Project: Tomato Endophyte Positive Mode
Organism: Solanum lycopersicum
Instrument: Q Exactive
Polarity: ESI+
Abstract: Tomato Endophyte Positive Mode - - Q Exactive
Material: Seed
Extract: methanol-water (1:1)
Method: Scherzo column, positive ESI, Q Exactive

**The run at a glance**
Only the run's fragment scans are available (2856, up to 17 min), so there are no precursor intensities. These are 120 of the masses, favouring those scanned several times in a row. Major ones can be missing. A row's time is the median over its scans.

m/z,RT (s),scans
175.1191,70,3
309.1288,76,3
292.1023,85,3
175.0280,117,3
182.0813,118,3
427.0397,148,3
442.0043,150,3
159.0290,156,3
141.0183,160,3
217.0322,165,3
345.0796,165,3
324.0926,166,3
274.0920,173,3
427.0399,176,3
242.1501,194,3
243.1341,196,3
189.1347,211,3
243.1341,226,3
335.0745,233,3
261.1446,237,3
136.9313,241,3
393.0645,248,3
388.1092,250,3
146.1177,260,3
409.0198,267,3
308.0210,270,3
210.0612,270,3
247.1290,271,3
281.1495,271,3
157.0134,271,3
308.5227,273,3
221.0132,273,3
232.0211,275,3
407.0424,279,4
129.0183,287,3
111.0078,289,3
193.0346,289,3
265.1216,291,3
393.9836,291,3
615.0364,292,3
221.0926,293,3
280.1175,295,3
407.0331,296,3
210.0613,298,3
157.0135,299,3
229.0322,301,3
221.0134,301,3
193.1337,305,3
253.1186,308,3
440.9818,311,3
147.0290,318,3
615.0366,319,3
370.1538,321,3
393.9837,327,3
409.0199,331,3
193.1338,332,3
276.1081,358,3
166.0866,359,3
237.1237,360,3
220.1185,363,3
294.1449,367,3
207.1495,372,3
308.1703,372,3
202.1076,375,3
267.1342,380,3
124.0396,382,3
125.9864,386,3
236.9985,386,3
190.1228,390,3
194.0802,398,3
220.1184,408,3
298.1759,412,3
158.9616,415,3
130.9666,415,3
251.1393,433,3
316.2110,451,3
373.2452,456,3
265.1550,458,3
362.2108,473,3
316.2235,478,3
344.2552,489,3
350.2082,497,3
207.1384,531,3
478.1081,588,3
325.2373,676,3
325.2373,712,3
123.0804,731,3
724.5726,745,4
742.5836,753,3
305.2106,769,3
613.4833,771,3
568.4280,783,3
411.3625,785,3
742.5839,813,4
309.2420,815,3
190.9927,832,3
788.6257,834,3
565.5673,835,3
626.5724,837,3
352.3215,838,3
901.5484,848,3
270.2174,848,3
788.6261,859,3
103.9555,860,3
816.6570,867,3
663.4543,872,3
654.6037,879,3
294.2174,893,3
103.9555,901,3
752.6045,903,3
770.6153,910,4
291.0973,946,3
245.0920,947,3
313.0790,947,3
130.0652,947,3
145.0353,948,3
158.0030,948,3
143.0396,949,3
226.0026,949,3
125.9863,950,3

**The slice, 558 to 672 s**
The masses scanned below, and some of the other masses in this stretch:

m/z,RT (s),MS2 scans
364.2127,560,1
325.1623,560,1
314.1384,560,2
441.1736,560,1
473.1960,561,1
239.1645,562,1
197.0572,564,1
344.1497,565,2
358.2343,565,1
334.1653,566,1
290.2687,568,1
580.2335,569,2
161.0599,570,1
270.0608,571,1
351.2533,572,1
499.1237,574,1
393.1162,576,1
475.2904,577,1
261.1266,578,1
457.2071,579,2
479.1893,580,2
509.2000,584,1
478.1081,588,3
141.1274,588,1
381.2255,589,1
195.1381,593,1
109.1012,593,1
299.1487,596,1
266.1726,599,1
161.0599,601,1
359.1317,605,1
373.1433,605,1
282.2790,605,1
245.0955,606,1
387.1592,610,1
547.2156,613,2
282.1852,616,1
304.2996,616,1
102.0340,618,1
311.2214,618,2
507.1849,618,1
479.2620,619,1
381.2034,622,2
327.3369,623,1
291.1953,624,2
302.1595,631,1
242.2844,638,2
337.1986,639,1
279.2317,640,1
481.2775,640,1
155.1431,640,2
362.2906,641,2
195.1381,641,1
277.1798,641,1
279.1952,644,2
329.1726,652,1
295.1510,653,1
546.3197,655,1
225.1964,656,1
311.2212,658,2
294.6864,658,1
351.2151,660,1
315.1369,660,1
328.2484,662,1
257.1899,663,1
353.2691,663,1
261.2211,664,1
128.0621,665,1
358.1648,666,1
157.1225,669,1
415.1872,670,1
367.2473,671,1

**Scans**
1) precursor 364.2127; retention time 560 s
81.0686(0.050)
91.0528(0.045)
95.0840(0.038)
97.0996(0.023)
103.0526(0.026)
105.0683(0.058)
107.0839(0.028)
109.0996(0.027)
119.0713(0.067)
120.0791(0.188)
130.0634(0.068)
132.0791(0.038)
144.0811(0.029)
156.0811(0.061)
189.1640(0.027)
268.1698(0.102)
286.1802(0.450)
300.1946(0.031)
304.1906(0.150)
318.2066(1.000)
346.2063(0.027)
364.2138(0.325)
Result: C20H30NO5+; most likely C20H29NO5 as [M+H]+. No structure assigned. Class: Carboxylic acids and derivatives.

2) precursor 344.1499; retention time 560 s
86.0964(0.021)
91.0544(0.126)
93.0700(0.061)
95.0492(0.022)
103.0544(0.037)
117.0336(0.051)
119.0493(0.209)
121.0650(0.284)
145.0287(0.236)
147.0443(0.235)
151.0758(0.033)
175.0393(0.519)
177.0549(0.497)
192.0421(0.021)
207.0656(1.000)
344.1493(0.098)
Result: Peaks explained: 207.0656 C11H11O4+, 175.0393 C10H7O3+, 147.0443 C9H7O2+, 145.0287 C9H5O2+, 121.0650 C8H9O+, 119.0493 C8H7O+. Formula C19H21NO5, ion [M+H]+. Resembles N-trans-Sinapoyltyramine (COc1cc(C=CC(=O)NCCc2ccc(O)cc2)cc(OC)c1O) but not peak for peak; possibly an isomer.

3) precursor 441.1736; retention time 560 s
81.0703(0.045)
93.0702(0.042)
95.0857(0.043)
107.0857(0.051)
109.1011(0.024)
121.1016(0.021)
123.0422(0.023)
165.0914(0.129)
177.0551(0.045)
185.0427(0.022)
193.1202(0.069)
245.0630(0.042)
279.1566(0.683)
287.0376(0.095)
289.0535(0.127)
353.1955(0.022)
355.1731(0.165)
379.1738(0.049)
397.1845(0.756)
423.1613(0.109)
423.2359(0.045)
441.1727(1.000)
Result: Fragment formulas: 397.1845 C18H30NaO8+, 355.1731 C16H28NaO7+, 279.1566 C14H24NaO4+. C19H30NaO10+; most likely C19H30O10 as [M+Na]+. No structure assigned.

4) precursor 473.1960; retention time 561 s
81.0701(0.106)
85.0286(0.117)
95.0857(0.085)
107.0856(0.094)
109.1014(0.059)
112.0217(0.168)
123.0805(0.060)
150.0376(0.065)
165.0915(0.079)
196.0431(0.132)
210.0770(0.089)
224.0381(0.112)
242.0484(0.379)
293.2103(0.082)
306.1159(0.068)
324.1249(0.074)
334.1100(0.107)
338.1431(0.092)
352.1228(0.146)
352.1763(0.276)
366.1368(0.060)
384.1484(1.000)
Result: Fragments with one fitting formula: 109.1014 C8H13+, 107.0856 C8H11+, 95.0857 C7H11+, 85.0286 C4H5O2+, 81.0701 C6H9+. Candidate ion formulas, none certain: C21H33N2O8S+ 0.26.

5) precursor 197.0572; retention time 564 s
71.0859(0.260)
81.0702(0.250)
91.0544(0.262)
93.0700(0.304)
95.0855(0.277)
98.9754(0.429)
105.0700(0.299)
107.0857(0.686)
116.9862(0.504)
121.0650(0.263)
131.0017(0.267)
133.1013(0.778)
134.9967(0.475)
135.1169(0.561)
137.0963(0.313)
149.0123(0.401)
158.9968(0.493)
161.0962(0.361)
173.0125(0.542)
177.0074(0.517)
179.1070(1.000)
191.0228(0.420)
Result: Best ion formula, uncertain: C11H10NaO2+. This ion alone may not settle the call. Some main peaks are unassigned, so the spectrum may be mixed.

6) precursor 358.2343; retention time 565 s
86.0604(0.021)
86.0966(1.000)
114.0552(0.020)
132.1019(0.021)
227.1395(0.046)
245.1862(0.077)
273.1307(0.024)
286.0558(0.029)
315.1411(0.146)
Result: Fragments: 245.1862 C12H25N2O3+, 227.1395 C11H19N2O3+, 86.0966 C5H12N+. C17H32N3O5+; most likely C17H31N3O5 as [M+H]+. No structure assigned.

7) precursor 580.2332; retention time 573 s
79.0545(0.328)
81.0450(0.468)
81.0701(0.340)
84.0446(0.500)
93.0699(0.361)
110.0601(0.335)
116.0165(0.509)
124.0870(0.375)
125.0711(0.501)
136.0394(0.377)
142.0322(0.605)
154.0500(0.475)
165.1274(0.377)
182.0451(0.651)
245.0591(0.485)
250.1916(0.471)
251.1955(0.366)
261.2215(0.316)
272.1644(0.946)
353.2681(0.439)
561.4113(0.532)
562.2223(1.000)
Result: Precursor loses H2O to 562.2223. Fragments with one fitting formula: 154.0500 C7H8NO3+, 125.0711 C6H9N2O+, 124.0870 C6H10N3+, 84.0446 C4H6NO+, 81.0450 C4H5N2+. Commonly read as 84.0446 (glutamate or glutamine fragment), though other structures fit. Candidate ion formulas, none certain: C27H38N3O9S+ 0.25.

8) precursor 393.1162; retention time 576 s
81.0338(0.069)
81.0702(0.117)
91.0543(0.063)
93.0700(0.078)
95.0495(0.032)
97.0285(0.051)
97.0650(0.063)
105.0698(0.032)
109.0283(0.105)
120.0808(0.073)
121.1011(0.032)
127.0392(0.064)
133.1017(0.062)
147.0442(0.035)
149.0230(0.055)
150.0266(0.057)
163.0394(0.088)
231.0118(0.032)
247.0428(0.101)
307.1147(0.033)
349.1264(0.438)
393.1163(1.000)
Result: Precursor loses CO2 to 349.1264. Fragments with one fitting formula: 127.0392 C6H7O3+, 120.0808 C8H10N+, 93.0700 C7H9+, 81.0702 C6H9+, 81.0338 C5H5O+. Commonly read as 120.0808 (phenylalanine immonium), though other structures fit. Candidate ion formulas, none certain: C17H22NaO9+ 0.26.

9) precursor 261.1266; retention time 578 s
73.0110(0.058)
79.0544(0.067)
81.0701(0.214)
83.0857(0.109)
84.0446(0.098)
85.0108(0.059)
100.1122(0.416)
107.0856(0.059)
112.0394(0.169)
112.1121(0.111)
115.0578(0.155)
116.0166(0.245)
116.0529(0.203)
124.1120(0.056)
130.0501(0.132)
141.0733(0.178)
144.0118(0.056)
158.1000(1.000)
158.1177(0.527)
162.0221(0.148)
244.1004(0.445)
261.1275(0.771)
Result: Precursor loses NH3 to 244.1004. Assigned product ions: 244.1004 C11H18NO3S+, 158.1177 C8H16NO2+, 158.1000 C8H16NS+, 100.1122 C6H14N+. Tentatively 2-[(2-pentyl-1,3-thiazolidine-4-carbonyl)amino]acetic acid, CCCCCC1NC(C(=O)NCC(=O)O)CS1 or a related isomer (C11H20N2O3S, [M+H]+). Class: Carboxylic acids and derivatives.

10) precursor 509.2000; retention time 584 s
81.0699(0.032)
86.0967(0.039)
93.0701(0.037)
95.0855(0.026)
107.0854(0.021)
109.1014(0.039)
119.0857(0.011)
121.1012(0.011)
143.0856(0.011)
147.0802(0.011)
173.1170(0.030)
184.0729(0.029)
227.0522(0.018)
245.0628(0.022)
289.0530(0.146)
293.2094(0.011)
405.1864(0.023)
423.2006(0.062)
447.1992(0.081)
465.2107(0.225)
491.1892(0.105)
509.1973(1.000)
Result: Precursor loses H2O to 491.1892, CO2 to 465.2107, C3H2O3 to 423.2006. Fragments with one fitting formula: 109.1014 C8H13+, 95.0855 C7H11+, 93.0701 C7H9+, 86.0967 C5H12N+, 81.0699 C6H9+.

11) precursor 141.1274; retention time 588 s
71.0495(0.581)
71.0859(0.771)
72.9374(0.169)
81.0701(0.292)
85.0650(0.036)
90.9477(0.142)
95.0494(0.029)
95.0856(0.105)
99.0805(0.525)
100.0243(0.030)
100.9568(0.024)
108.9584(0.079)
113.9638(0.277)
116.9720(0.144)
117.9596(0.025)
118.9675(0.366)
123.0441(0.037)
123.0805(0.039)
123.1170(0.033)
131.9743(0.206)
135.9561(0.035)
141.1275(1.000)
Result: Precursor loses C3H6 to 99.0805, C2H6O to 95.0856. Composition C9H17O+; not identified further. A better scan would help confirm this.

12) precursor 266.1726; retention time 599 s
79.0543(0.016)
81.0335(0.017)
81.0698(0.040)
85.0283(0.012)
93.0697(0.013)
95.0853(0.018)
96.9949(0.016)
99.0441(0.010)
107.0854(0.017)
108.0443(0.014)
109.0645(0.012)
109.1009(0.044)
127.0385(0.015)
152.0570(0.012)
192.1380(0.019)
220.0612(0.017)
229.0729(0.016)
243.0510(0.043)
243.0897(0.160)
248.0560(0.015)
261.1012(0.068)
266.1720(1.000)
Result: Composition C13H25NNaO3+; not identified further. This ion alone may not settle the call.

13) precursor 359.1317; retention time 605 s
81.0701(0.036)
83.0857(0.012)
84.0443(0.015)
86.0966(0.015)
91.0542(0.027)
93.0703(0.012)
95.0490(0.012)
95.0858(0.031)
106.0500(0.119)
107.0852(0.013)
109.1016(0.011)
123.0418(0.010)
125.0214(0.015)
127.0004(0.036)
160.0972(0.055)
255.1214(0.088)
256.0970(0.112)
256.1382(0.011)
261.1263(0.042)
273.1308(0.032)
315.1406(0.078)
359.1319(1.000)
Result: Precursor loses C3H2O3 to 273.1308. Fragments with one fitting formula: 160.0972 C7H14NO3+, 106.0500 C3H8NO3+, 95.0858 C7H11+, 91.0542 C7H7+, 81.0701 C6H9+. Commonly read as 91.0542 (benzyl or tropylium), though other structures fit.

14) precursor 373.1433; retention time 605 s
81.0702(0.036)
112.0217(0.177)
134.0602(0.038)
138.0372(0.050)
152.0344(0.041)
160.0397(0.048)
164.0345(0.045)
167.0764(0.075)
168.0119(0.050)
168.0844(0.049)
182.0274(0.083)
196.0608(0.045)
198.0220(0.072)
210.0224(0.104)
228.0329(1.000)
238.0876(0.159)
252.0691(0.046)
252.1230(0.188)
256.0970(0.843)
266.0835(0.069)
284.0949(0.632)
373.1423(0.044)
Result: Candidate ion formulas, none certain: C16H25N2O6S+ 0.35.

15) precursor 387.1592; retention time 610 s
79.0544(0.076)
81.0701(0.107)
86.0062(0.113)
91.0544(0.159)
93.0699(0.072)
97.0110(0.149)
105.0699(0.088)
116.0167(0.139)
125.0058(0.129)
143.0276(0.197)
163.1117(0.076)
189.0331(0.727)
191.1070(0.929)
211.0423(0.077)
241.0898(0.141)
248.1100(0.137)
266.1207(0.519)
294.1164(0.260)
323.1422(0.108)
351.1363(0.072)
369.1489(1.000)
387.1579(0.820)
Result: Precursor loses H2O to 369.1489, CH2O2 + H2O to 323.1422. Fragments: 369.1489 C17H25N2O5S+, 294.1164 C15H20NO3S+, 266.1207 C14H20NO2S+, 191.1070 C12H15O2+. Best ion formula, uncertain: C17H27N2O6S+.

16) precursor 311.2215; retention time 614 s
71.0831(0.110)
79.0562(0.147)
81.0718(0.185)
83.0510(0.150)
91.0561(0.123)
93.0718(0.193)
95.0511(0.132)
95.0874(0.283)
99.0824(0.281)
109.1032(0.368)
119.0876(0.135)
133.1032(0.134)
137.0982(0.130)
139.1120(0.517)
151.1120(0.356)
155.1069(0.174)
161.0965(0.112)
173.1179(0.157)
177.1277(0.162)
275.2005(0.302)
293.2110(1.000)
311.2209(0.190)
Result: Precursor loses H2O to 293.2110, 2 H2O to 275.2005. Composition C18H31O4+; not identified further. A better scan would help confirm this.

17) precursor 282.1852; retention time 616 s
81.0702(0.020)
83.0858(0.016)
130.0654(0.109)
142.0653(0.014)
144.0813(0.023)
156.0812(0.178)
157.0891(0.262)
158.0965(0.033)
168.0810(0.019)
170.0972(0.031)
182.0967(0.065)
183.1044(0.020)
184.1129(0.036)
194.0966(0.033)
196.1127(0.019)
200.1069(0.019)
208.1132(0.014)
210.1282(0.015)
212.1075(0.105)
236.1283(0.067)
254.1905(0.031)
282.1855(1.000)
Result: Peaks explained: 212.1075 C14H14NO+, 184.1129 C13H14N+, 182.0967 C13H12N+, 158.0965 C11H12N+, 156.0812 C11H10N+, 130.0654 C9H8N+. Composition C19H24NO+; not identified further.

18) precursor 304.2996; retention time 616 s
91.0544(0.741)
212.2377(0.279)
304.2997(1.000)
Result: Fragment formulas: 212.2377 C14H30N+, 91.0544 C7H7+. Composition C21H38N+; not identified further. Class: Benzene and substituted derivatives.

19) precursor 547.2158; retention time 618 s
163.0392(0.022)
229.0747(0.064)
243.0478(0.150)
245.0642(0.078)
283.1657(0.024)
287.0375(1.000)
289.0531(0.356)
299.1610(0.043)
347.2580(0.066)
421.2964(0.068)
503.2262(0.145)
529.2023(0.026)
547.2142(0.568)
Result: Fragments: 503.2262 C25H36NaO9+, 347.2580 C22H35O3+, 289.0531 C9H14NaO9+, 287.0375 C9H12NaO9+, 245.0642 C8H14NaO7+, 243.0478 C8H12NaO7+. C26H36NaO11+; most likely C26H36O11 as [M+Na]+. No structure assigned.

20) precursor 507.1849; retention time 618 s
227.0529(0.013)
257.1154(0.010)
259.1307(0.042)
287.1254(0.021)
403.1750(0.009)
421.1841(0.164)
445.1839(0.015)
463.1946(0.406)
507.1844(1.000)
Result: Assigned ions: 463.1946 C22H32NaO9+, 287.1254 C15H20NaO4+, 259.1307 C14H20NaO3+. C23H32NaO11+; most likely C23H32O11 as [M+Na]+. No structure assigned.

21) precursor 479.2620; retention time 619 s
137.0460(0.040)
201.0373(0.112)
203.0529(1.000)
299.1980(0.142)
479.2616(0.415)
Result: Assigned product ions: 299.1980 C18H28NaO2+, 203.0529 C6H12NaO6+, 201.0373 C6H10NaO6+. C24H40NaO8+; most likely C24H40O8 as [M+Na]+. No structure assigned.

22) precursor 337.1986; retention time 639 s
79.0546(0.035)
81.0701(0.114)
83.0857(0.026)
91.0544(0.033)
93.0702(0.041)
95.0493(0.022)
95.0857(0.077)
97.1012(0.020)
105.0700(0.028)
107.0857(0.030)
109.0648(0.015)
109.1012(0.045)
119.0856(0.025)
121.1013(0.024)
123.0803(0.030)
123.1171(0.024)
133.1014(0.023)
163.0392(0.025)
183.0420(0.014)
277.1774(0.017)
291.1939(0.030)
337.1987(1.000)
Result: Precursor loses CH2O2 to 291.1939, C2H4O2 to 277.1774. Peaks explained: 95.0857 C7H11+, 81.0701 C6H9+. Best ion formula, uncertain: C17H30NaO5+.

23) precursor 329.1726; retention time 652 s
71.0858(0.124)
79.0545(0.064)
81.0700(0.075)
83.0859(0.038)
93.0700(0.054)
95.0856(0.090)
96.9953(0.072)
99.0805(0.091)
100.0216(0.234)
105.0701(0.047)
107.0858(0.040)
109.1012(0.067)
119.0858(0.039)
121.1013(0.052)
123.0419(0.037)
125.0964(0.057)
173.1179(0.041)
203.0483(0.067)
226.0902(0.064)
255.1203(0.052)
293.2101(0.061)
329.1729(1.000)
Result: Composition C18H26NaO4+; not identified further. This ion alone may not settle the call.

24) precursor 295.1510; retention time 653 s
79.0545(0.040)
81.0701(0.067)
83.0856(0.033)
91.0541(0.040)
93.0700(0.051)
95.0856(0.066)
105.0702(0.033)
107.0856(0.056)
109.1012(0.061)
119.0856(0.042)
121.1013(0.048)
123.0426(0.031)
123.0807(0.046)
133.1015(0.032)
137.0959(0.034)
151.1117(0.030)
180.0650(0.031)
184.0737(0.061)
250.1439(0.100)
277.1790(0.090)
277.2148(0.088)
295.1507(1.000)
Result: Fragments with one fitting formula: 109.1012 C8H13+, 107.0856 C8H11+, 95.0856 C7H11+, 93.0700 C7H9+, 81.0701 C6H9+.

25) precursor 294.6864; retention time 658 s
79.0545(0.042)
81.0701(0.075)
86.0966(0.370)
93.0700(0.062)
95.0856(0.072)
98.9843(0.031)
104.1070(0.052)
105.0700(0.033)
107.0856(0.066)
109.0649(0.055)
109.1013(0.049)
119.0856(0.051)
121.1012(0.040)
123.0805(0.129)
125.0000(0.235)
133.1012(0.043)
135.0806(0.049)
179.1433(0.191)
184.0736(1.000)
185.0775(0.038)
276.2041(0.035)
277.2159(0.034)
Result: Fragments with one fitting formula: 93.0700 C7H9+, 86.0966 C5H12N+, 81.0701 C6H9+.

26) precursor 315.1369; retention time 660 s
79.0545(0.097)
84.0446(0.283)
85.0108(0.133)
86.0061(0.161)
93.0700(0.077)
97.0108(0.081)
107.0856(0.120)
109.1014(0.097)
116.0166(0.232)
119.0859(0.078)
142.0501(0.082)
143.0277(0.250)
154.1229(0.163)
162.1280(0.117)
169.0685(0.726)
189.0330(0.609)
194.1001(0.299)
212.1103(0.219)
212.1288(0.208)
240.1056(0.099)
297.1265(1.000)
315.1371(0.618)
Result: Precursor loses H2O to 297.1265. Fragments with one fitting formula: 162.1280 C11H16N+, 154.1229 C9H16NO+, 109.1014 C8H13+, 107.0856 C8H11+, 84.0446 C4H6NO+. Commonly read as 84.0446 (glutamate or glutamine fragment), though other structures fit. Candidate ion formulas, none certain: C14H23N2O4S+ 0.46.

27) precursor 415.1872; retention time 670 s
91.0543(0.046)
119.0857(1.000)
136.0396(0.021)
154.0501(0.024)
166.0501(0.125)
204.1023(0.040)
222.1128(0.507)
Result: C22H27N2O6+; most likely C22H26N2O6 as [M+H]+. No structure assigned. Class: Carboxylic acids and derivatives. A better scan would help confirm this.

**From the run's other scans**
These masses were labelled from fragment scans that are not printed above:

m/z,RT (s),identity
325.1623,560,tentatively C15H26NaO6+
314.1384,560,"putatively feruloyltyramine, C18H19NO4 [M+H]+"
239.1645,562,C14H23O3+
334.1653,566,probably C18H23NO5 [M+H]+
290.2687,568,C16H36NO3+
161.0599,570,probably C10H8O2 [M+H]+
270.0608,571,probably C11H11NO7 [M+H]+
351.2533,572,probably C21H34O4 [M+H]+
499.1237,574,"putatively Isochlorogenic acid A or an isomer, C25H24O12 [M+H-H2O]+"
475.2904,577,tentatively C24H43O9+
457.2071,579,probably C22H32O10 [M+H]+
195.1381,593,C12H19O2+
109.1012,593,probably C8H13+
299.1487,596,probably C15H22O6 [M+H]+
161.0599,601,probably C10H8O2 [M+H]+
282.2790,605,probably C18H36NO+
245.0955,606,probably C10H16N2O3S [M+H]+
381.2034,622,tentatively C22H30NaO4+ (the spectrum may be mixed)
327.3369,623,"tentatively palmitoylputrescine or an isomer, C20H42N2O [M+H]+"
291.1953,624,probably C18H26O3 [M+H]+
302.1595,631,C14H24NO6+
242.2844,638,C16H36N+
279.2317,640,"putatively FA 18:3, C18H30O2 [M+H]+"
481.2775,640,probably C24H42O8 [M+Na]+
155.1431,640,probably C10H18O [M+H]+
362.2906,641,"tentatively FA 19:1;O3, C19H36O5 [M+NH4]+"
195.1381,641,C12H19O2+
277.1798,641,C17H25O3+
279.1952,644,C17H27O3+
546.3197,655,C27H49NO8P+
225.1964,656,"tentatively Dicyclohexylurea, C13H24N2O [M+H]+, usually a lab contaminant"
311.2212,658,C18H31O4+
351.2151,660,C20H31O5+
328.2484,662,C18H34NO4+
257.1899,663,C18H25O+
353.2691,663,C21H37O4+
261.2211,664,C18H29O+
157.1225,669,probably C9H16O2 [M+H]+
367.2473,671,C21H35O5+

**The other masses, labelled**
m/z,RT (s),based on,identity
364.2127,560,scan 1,probably C20H29NO5 [M+H]+
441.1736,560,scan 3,probably C19H30O10 [M+Na]+
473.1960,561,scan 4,unknown
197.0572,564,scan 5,tentatively C11H10NaO2+ (the spectrum may be mixed)
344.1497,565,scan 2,"tentatively N-trans-Sinapoyltyramine or an isomer, C19H21NO5 [M+H]+"
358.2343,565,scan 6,probably C17H31N3O5 [M+H]+
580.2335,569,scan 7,unknown
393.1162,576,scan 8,unknown
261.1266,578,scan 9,"tentatively 2-[(2-pentyl-1,3-thiazolidine-4-carbonyl)amino]acetic acid or an isomer, C11H20N2O3S [M+H]+"
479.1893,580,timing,probably [M+Na]+ of the molecule that gives 457.2071 (C22H32O10)
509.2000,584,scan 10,unknown
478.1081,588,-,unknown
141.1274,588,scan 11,probably C9H17O+
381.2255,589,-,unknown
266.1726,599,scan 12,probably C13H25NNaO3+
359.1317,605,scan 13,unknown
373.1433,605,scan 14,unknown
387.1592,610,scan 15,tentatively C17H27N2O6S+
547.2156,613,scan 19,probably C26H36O11 [M+Na]+
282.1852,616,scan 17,C19H24NO+
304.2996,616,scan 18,C21H38N+
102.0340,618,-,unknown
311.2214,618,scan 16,probably C18H31O4+
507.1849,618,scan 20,probably C23H32O11 [M+Na]+
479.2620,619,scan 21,probably C24H40O8 [M+Na]+
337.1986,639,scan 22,tentatively C17H30NaO5+
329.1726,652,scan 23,probably C18H26NaO4+
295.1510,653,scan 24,unknown
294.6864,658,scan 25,unknown
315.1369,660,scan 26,unknown
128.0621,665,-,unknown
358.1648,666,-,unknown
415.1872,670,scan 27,probably C22H26N2O6 [M+H]+

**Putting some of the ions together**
- At 579 s, 2 masses probably come from one molecule, C22H32O10: 457.2071 [M+H]+ and 479.1893 [M+Na]+.